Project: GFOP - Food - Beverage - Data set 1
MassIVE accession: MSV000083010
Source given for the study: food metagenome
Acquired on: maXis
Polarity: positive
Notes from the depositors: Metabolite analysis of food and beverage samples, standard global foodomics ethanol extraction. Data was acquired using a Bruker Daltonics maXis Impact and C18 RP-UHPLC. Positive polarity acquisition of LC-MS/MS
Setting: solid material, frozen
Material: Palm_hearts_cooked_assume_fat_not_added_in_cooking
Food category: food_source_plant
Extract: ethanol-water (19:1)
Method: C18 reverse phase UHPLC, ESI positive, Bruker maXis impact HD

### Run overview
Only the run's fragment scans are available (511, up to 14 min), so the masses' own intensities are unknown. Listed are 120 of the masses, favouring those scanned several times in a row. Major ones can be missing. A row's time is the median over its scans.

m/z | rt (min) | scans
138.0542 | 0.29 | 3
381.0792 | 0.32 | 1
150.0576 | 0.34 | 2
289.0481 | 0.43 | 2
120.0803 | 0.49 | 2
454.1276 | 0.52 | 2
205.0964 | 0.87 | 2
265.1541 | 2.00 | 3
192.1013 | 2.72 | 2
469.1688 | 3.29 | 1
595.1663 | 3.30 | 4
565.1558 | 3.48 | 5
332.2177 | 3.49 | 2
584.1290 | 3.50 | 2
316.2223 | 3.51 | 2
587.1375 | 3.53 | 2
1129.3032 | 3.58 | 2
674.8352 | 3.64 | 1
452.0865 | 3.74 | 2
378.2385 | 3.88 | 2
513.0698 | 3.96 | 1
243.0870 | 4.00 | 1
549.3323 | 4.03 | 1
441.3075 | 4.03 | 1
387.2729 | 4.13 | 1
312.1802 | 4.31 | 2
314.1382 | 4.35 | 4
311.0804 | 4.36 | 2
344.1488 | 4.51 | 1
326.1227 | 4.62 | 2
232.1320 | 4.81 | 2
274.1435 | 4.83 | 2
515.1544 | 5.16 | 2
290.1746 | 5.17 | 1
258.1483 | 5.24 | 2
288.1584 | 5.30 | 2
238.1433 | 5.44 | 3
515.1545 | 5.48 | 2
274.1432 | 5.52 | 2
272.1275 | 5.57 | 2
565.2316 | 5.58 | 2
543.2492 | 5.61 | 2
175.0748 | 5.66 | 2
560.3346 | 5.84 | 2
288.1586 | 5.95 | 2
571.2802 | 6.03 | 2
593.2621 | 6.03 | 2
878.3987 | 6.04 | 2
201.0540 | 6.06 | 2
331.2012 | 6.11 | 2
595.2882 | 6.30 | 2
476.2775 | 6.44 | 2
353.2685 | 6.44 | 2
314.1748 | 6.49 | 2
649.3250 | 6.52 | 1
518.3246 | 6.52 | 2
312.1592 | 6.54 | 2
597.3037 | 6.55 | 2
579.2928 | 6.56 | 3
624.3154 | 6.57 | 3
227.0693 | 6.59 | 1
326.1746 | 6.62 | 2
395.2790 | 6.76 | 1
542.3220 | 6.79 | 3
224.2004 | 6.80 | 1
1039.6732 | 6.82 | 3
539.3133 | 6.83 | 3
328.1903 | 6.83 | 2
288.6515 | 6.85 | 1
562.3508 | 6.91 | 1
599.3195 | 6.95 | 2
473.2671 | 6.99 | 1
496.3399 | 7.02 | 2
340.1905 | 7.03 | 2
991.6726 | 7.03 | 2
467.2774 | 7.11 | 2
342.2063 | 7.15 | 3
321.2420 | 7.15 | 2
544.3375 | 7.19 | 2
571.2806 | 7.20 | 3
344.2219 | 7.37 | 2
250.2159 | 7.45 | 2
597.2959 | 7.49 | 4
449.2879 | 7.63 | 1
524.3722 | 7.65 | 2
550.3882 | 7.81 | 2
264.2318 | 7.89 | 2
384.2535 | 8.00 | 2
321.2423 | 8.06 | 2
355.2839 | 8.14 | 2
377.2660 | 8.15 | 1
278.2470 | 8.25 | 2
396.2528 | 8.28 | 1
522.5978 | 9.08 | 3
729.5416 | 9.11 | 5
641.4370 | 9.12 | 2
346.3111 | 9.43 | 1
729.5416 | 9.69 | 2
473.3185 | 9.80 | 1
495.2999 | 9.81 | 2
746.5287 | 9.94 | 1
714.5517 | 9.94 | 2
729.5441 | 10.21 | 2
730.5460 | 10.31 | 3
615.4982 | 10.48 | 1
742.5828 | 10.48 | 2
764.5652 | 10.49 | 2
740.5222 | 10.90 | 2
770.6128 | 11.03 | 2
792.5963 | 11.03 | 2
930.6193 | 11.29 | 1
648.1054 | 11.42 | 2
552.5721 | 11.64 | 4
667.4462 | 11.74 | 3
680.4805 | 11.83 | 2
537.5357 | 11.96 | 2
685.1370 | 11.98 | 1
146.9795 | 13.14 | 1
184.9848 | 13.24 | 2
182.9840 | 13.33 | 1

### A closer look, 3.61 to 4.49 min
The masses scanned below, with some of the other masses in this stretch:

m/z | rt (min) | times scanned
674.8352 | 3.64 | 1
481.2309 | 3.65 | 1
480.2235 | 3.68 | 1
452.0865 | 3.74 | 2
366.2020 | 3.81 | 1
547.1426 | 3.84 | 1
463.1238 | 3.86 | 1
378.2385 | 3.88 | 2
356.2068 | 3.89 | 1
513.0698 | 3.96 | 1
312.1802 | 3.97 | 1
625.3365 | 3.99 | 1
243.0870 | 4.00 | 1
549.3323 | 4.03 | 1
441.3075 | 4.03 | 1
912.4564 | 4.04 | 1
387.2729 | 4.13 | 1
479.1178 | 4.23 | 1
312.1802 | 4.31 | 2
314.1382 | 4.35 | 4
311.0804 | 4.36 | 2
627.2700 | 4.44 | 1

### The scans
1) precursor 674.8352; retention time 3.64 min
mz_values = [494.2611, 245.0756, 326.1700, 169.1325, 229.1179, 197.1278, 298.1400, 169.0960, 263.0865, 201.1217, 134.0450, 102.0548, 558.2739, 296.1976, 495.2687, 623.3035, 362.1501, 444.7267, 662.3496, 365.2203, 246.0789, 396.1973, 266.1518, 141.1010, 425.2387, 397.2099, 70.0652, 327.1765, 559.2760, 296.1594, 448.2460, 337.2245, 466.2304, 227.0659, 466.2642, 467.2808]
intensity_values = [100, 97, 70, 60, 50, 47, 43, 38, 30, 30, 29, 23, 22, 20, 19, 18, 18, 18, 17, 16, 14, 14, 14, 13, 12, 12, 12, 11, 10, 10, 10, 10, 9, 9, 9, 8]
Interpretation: Fragments with one fitting formula: 102.0548 C4H8NO2+, 70.0652 C4H8N+. No confident formula. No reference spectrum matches.

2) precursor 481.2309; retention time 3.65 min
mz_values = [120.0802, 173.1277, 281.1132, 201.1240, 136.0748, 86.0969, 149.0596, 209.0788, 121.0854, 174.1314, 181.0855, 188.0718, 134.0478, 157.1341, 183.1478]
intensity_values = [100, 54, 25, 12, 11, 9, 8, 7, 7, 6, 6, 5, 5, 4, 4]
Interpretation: Likely formula C22H32N4O8 ([M+H]+, ion C22H33N4O8+). (p = 0.95). Likely class: Polypeptides.
Ranked candidates for C22H32N4O8 [M+H]+: 0.15 CC(C)CC(NC(=O)C(N)CO)C(=O)NC(Cc1ccccc1)C(=O)NC(CC(=O)O)C(=O)O (in silico); 0.06 CCC(C)C(NC(=O)C(N)CO)C(=O)NC(Cc1ccccc1)C(=O)NC(CC(=O)O)C(=O)O (in silico); 0.79 something else
Peak assignments: 281.1132 C13H17N2O5+; 201.1240 C9H17N2O3+; 183.1478 C10H19N2O+; 181.0855 C10H13O3+; 173.1277 C8H17N2O2+; 157.1341 C8H17N2O+; 149.0596 C9H9O2+; 136.0748 C8H10NO+; 120.0802 C8H10N+; 86.0969 C5H12N+

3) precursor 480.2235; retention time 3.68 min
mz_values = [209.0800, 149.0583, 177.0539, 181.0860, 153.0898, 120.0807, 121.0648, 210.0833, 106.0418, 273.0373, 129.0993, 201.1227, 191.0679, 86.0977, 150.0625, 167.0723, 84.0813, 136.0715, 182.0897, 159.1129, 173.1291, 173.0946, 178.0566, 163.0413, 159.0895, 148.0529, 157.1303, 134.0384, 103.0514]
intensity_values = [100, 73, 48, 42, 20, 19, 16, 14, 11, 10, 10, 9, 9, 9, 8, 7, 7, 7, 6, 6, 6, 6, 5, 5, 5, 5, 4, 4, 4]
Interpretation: Likely formula C24H30O9 ([M+NH4]+, ion C24H34NO9+). (p = 0.93).
Peak assignments: 209.0800 C11H13O4+; 181.0860 C10H13O3+; 177.0539 C10H9O3+; 173.0946 C12H13O+; 153.0898 C9H13O2+; 149.0583 C9H9O2+; 121.0648 C8H9O+; 106.0418 C7H6O+•

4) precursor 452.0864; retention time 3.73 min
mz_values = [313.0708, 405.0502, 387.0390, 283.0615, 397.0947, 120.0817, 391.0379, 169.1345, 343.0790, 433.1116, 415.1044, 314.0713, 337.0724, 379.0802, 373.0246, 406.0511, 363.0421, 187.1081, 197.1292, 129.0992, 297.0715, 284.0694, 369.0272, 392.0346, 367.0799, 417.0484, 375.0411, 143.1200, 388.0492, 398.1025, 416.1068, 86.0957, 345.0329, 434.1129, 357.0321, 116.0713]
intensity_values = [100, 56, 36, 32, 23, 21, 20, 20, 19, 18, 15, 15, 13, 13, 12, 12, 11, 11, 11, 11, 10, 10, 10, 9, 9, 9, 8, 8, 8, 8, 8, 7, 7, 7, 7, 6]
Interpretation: Fragments with one fitting formula: 116.0713 C5H10NO2+, 86.0957 C5H12N+. No confident formula. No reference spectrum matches.

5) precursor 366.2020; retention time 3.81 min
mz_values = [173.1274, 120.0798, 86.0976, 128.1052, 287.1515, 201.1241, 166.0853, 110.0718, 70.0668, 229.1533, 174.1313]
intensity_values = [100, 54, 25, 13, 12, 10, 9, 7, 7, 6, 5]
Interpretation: [M+H]+ of C18H27N3O5; a weak lead is Ser-Leu-Phe, CC(C)CC(NC(=O)C(N)CO)C(=O)NC(Cc1ccccc1)C(=O)O or something close to it. (p = 0.53). Likely class: Polypeptides.
Ranked candidates for C18H27N3O5 [M+H]+: 0.26 Ser-Leu-Phe, CC(C)CC(NC(=O)C(N)CO)C(=O)NC(Cc1ccccc1)C(=O)O; 0.07 Ser-Ile-Phe, CCC(C)C(NC(=O)C(N)CO)C(=O)NC(Cc1ccccc1)C(=O)O; 0.67 something else
Peak assignments: 287.1515 C17H21NO3+•; 229.1533 C11H21N2O3+; 201.1241 C9H17N2O3+; 173.1274 C8H17N2O2+; 166.0853 C9H12NO2+; 120.0798 C8H10N+

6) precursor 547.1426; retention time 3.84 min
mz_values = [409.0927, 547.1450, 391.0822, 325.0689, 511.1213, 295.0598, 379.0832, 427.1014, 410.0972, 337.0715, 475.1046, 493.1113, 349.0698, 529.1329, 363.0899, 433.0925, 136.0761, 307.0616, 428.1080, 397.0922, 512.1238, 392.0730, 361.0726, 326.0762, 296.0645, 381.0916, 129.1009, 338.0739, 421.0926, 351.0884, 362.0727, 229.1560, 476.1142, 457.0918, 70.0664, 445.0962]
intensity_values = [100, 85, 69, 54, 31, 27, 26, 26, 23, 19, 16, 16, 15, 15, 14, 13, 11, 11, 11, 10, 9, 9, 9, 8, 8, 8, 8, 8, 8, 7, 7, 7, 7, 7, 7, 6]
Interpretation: Level 3: related to the [M+H]+ ion of Isoschaftoside, O=c1cc(-c2ccc(O)cc2)oc2c(C3OC(CO)C(O)C(O)C3O)c(O)c(C3OCC(O)C(O)C3O)c(O)c12, with -H2O (-18.0106 Da). That gives C26H27O13+. Reads as water lost: an anhydro form, or an in-source dehydration ion of the same compound. The scaffold is a hypothesis.
Peak assignments: 547.1450 precursor; 529.1329 C26H25O12+ loss of H2O; 511.1213 C26H23O11+ loss of 2 H2O; 493.1113 C26H21O10+ loss of 3 H2O; 457.0918 C26H17O8+; 445.0962 C18H21O13+; 428.1080 C22H20O9+•; 427.1014 C22H19O9+; 421.0926 C23H17O8+; 409.0927 C22H17O8+; 397.0922 C21H17O8+; 379.0832 C14H19O12+; 363.0899 C14H19O11+; 361.0726 C14H17O11+; 351.0884 C13H19O11+; 349.0698 C20H13O6+; 337.0715 C19H13O6+; 325.0689 C18H13O6+; 295.0598 C17H11O5+

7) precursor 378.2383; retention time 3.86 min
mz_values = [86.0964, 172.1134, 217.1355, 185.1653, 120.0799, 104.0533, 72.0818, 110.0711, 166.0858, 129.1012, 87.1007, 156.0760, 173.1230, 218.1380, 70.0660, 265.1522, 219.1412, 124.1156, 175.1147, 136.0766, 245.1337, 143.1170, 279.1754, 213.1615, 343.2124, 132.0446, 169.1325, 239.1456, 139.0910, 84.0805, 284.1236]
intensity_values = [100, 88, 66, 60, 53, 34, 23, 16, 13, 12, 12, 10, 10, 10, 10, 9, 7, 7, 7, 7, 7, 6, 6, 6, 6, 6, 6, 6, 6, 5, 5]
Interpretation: [M+H]+ of C20H31N3O4; a weak lead is Val-Leu-Phe, CC(C)CC(NC(=O)C(N)C(C)C)C(=O)NC(Cc1ccccc1)C(=O)O or something close to it. (p = 0.51). Likely class: Polypeptides.
Peak assignments: 265.1522 C14H21N2O3+; 213.1615 C16H21+; 185.1653 C10H21N2O+; 169.1325 C9H17N2O+; 166.0858 C9H12NO2+; 156.0760 C6H10N3O2+; 143.1170 C7H15N2O+; 132.0446 C8H6NO+; 129.1012 C6H13N2O+; 120.0799 C8H10N+; 110.0711 C5H8N3+; 86.0964 C5H12N+; 84.0805 C5H10N+; 72.0818 C4H10N+; 70.0660 C4H8N+

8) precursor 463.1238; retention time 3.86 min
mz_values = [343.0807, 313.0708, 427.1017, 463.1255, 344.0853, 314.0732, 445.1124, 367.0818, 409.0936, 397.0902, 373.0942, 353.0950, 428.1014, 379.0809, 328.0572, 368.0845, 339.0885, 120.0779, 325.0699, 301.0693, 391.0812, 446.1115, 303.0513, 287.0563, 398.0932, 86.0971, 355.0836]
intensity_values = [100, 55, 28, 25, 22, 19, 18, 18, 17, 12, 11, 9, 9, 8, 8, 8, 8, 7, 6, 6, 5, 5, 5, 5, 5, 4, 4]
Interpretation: Composition C22H23O11+; not identified further. (p = 1.00). Likely class: Flavonoids.
Peak assignments: 463.1255 precursor; 445.1124 C22H21O10+ loss of H2O; 427.1017 C22H19O9+ loss of 2 H2O; 397.0902 C21H17O8+; 391.0812 C22H15O7+; 379.0809 C21H15O7+; 367.0818 C20H15O7+; 343.0807 C18H15O7+; 325.0699 C18H13O6+; 313.0708 C17H13O6+; 301.0693 C16H13O6+

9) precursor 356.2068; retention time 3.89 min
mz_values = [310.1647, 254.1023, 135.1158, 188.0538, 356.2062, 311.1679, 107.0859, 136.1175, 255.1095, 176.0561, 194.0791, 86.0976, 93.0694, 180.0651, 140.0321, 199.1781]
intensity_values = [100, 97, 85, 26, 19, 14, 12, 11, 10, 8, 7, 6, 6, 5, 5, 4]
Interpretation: Likely formula C18H29NO6 ([M+H]+, ion C18H30NO6+). (p = 0.77).
Peak assignments: 356.2062 precursor; 310.1647 C16H24NO5+ loss of C2H6O; 255.1095 C12H17NO5+•; 254.1023 C12H16NO5+; 194.0791 C10H12NO3+; 188.0538 C7H10NO5+; 180.0651 C9H10NO3+; 135.1158 C10H15+; 107.0859 C8H11+; 93.0694 C7H9+

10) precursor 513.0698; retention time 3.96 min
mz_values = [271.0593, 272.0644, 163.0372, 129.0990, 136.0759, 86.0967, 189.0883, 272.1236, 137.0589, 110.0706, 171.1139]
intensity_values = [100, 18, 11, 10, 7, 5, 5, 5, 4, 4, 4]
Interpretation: Tentative composition C21H21O13S+. (p = 0.52).
Ranked candidates for C21H20O13S [M+H]+: 0.16 Thalassiolin C, O=c1cc(-c2ccc(O)cc2)oc2cc(OC3OC(CO)C(O)C(O)C3OS(=O)(=O)O)cc(O)c12; 0.03 O=c1c(-c2ccc(O)cc2)coc2cc(OC3OC(COS(=O)(=O)O)C(O)C(O)C3O)cc(O)c12 (in silico); 0.03 O=c1cc(-c2ccc(O)cc2)oc2cc(OC3OC(COS(=O)(=O)O)C(O)C(O)C3O)cc(O)c12 (in silico); 0.78 something else
Peak assignments: 271.0593 C15H11O5+; 163.0372 C9H7O3+; 137.0589 C8H9O2+

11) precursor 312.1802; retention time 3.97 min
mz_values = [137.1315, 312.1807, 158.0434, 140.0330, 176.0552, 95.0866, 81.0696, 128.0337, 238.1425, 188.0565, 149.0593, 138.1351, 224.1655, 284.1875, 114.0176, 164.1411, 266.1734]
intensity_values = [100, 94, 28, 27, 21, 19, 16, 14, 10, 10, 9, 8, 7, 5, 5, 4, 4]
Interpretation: Likely formula C16H25NO5 ([M+H]+, ion C16H26NO5+). (p = 0.75).
Peak assignments: 312.1807 precursor; 266.1734 C15H24NO3+ loss of CH2O2; 238.1425 C13H20NO3+ loss of C3H6O2; 176.0552 C6H10NO5+; 158.0434 C6H8NO4+; 149.0593 C9H9O2+; 140.0330 C6H6NO3+; 137.1315 C10H17+; 128.0337 C5H6NO3+; 114.0176 C4H4NO3+; 81.0696 C6H9+

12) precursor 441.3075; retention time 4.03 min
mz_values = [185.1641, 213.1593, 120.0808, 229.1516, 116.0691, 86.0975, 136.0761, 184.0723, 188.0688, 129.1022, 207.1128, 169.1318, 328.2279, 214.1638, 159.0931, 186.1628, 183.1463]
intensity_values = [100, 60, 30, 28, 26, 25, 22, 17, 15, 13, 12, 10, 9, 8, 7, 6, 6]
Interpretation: Likely formula C22H40N4O5 ([M+H]+, ion C22H41N4O5+). (p = 0.95).
Peak assignments: 328.2279 C21H30NO2+; 213.1593 C11H21N2O2+; 207.1128 C11H15N2O2+; 185.1641 C10H21N2O+; 169.1318 C9H17N2O+; 136.0761 C8H10NO+; 129.1022 C6H13N2O+; 120.0808 C8H10N+

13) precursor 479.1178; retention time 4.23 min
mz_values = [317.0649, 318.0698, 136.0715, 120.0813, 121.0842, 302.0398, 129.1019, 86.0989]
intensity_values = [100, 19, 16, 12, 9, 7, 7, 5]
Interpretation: Losses from the precursor: C6H10O5 to 317.0649. Fragments with one fitting formula: 121.0842 C5H13O3+, 120.0813 C8H10N+. No confident formula. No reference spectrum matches.

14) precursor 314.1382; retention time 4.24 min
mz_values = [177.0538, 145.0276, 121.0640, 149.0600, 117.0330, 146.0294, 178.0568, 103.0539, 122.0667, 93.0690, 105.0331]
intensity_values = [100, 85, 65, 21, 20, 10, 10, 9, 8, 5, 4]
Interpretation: C18H19NO4, seen as [M+H]+. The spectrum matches feruloyltyramine, C(=CC(O)=NCCc1ccc(O)cc1)c1ccc(O)c(OC)c1 (MSI level 2). Class: Benzenoids / Phenols.
Peak assignments: 177.0538 C10H9O3+; 149.0600 C9H9O2+ (piece *C=Cc1ccc(O)c(OC)c1); 145.0276 C9H5O2+; 121.0640 C8H9O+ (piece *CCc1ccc(O)cc1); 117.0330 C8H5O+; 103.0539 C8H7+; 93.0690 C7H9+

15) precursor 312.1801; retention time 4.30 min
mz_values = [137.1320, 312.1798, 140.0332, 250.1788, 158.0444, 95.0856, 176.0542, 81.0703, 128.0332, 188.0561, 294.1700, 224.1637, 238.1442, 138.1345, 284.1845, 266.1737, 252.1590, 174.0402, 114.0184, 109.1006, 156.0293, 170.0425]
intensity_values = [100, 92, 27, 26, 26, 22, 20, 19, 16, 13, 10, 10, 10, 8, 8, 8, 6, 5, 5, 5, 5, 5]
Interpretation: Likely formula C16H25NO5 ([M+H]+, ion C16H26NO5+). (p = 0.76).
Peak assignments: 312.1798 precursor; 294.1700 C16H24NO4+ loss of H2O; 284.1845 C15H26NO4+ loss of CO; 266.1737 C15H24NO3+ loss of CH2O2; 252.1590 C14H22NO3+ loss of C2H4O2; 250.1788 C15H24NO2+ loss of CH2O3; 238.1442 C13H20NO3+ loss of C3H6O2; 224.1637 C13H22NO2+ loss of C3H4O3; 188.0561 C7H10NO5+; 176.0542 C6H10NO5+; 174.0402 C6H8NO5+; 158.0444 C6H8NO4+; 156.0293 C6H6NO4+; 140.0332 C6H6NO3+; 137.1320 C10H17+; 128.0332 C5H6NO3+; 114.0184 C4H4NO3+; 109.1006 C8H13+; 95.0856 C7H11+; 81.0703 C6H9+

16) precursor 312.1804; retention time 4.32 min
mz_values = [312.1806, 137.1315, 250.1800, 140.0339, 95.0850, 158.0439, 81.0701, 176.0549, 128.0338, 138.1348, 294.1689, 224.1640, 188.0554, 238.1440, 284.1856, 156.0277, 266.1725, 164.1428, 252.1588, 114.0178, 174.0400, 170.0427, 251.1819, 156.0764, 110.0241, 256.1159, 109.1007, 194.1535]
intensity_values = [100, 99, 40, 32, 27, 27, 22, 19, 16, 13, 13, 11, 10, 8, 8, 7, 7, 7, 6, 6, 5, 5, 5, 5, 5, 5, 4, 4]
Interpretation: Likely formula C16H25NO5 ([M+H]+, ion C16H26NO5+). (p = 0.75).
Peak assignments: 312.1806 precursor; 294.1689 C16H24NO4+ loss of H2O; 284.1856 C15H26NO4+ loss of CO; 266.1725 C15H24NO3+ loss of CH2O2; 256.1159 C12H18NO5+ loss of C4H8; 252.1588 C14H22NO3+ loss of C2H4O2; 250.1800 C15H24NO2+ loss of CH2O3; 238.1440 C13H20NO3+ loss of C3H6O2; 224.1640 C13H22NO2+ loss of C3H4O3; 194.1535 C12H20NO+; 188.0554 C7H10NO5+; 176.0549 C6H10NO5+; 174.0400 C6H8NO5+; 164.1428 C11H18N+; 158.0439 C6H8NO4+; 156.0277 C6H6NO4+; 140.0339 C6H6NO3+; 137.1315 C10H17+; 128.0338 C5H6NO3+; 114.0178 C4H4NO3+; 110.0241 C5H4NO2+; 109.1007 C8H13+; 95.0850 C7H11+; 81.0701 C6H9+

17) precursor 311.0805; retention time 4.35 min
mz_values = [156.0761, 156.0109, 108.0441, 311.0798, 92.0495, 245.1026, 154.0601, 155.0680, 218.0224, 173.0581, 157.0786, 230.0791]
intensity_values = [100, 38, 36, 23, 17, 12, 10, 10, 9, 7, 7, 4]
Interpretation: Likely Sulfadimethoxine, COc1cc(NS(=O)(=O)c2ccc(N)cc2)nc(OC)n1 (C12H14N4O4S, [M+H]+). (p = 0.79). Likely class: Benzene and substituted derivatives.
Ranked candidates for C12H14N4O4S [M+H]+: 0.79 Sulfadimethoxine, COc1cc(NS(=O)(=O)c2ccc(N)cc2)nc(OC)n1; 0.09 sulphamoprine, COc1cc(OC)nc(NS(=O)(=O)c2ccc(N)cc2)n1; 0.05 Sulfadoxine, COc1ncnc(NS(=O)(=O)c2ccc(N)cc2)c1OC; 0.07 something else
Peak assignments: 311.0798 precursor; 245.1026 C12H13N4O2+ loss of H2O2S; 218.0224 C6H8N3O4S+ (piece *S(=O)(=O)Nc1cc(OC)nc(OC)n1); 156.0761 C6H10N3O2+ (piece *Nc1cc(OC)nc(OC)n1); 156.0109 C6H6NO2S+ (piece *S(=O)(=O)c1ccc(N)cc1); 154.0601 C6H8N3O2+ (piece *Nc1cc(OC)nc(OC)n1); 108.0441 C6H6NO+; 92.0495 C6H6N+ (piece *c1ccc(N)cc1)

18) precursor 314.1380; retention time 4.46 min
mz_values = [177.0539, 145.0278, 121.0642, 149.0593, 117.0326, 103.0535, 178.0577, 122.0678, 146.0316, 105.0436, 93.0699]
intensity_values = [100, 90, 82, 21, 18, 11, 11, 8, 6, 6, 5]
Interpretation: [M+H]+ of feruloyltyramine (C18H19NO4); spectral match. COc1cc(C=CC(O)=NCCc2ccc(O)cc2)ccc1O. Class: Benzenoids > Phenols.
Peak assignments: 177.0539 C10H9O3+; 149.0593 C9H9O2+ (piece *C=Cc1ccc(O)c(OC)c1); 145.0278 C9H5O2+; 121.0642 C8H9O+ (piece *CCc1ccc(O)cc1); 117.0326 C8H5O+; 103.0535 C8H7+; 93.0699 C7H9+

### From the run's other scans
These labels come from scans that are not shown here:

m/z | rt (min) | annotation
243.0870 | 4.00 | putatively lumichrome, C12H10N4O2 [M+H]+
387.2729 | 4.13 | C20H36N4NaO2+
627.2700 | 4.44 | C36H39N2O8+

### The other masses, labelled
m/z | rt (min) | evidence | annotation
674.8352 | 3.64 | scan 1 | no label
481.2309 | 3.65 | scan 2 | probably C22H32N4O8 [M+H]+
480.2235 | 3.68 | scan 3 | probably C24H30O9 [M+NH4]+
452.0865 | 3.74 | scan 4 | no label
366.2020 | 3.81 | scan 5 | tentatively Ser-Leu-Phe or an isomer, C18H27N3O5 [M+H]+
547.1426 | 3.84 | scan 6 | C26H27O13+
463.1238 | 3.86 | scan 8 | C22H23O11+
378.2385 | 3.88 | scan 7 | tentatively Val-Leu-Phe or an isomer, C20H31N3O4 [M+H]+
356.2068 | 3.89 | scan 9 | probably C18H29NO6 [M+H]+
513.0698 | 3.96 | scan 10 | tentatively C21H21O13S+
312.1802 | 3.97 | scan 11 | probably C16H25NO5 [M+H]+
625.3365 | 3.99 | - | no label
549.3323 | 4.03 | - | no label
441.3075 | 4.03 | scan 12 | probably C22H40N4O5 [M+H]+
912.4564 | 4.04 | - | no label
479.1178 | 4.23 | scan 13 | no label
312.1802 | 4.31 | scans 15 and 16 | probably C16H25NO5 [M+H]+
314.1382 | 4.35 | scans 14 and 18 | putatively feruloyltyramine, C18H19NO4 [M+H]+
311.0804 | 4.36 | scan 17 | likely Sulfadimethoxine, C12H14N4O4S [M+H]+, often an added standard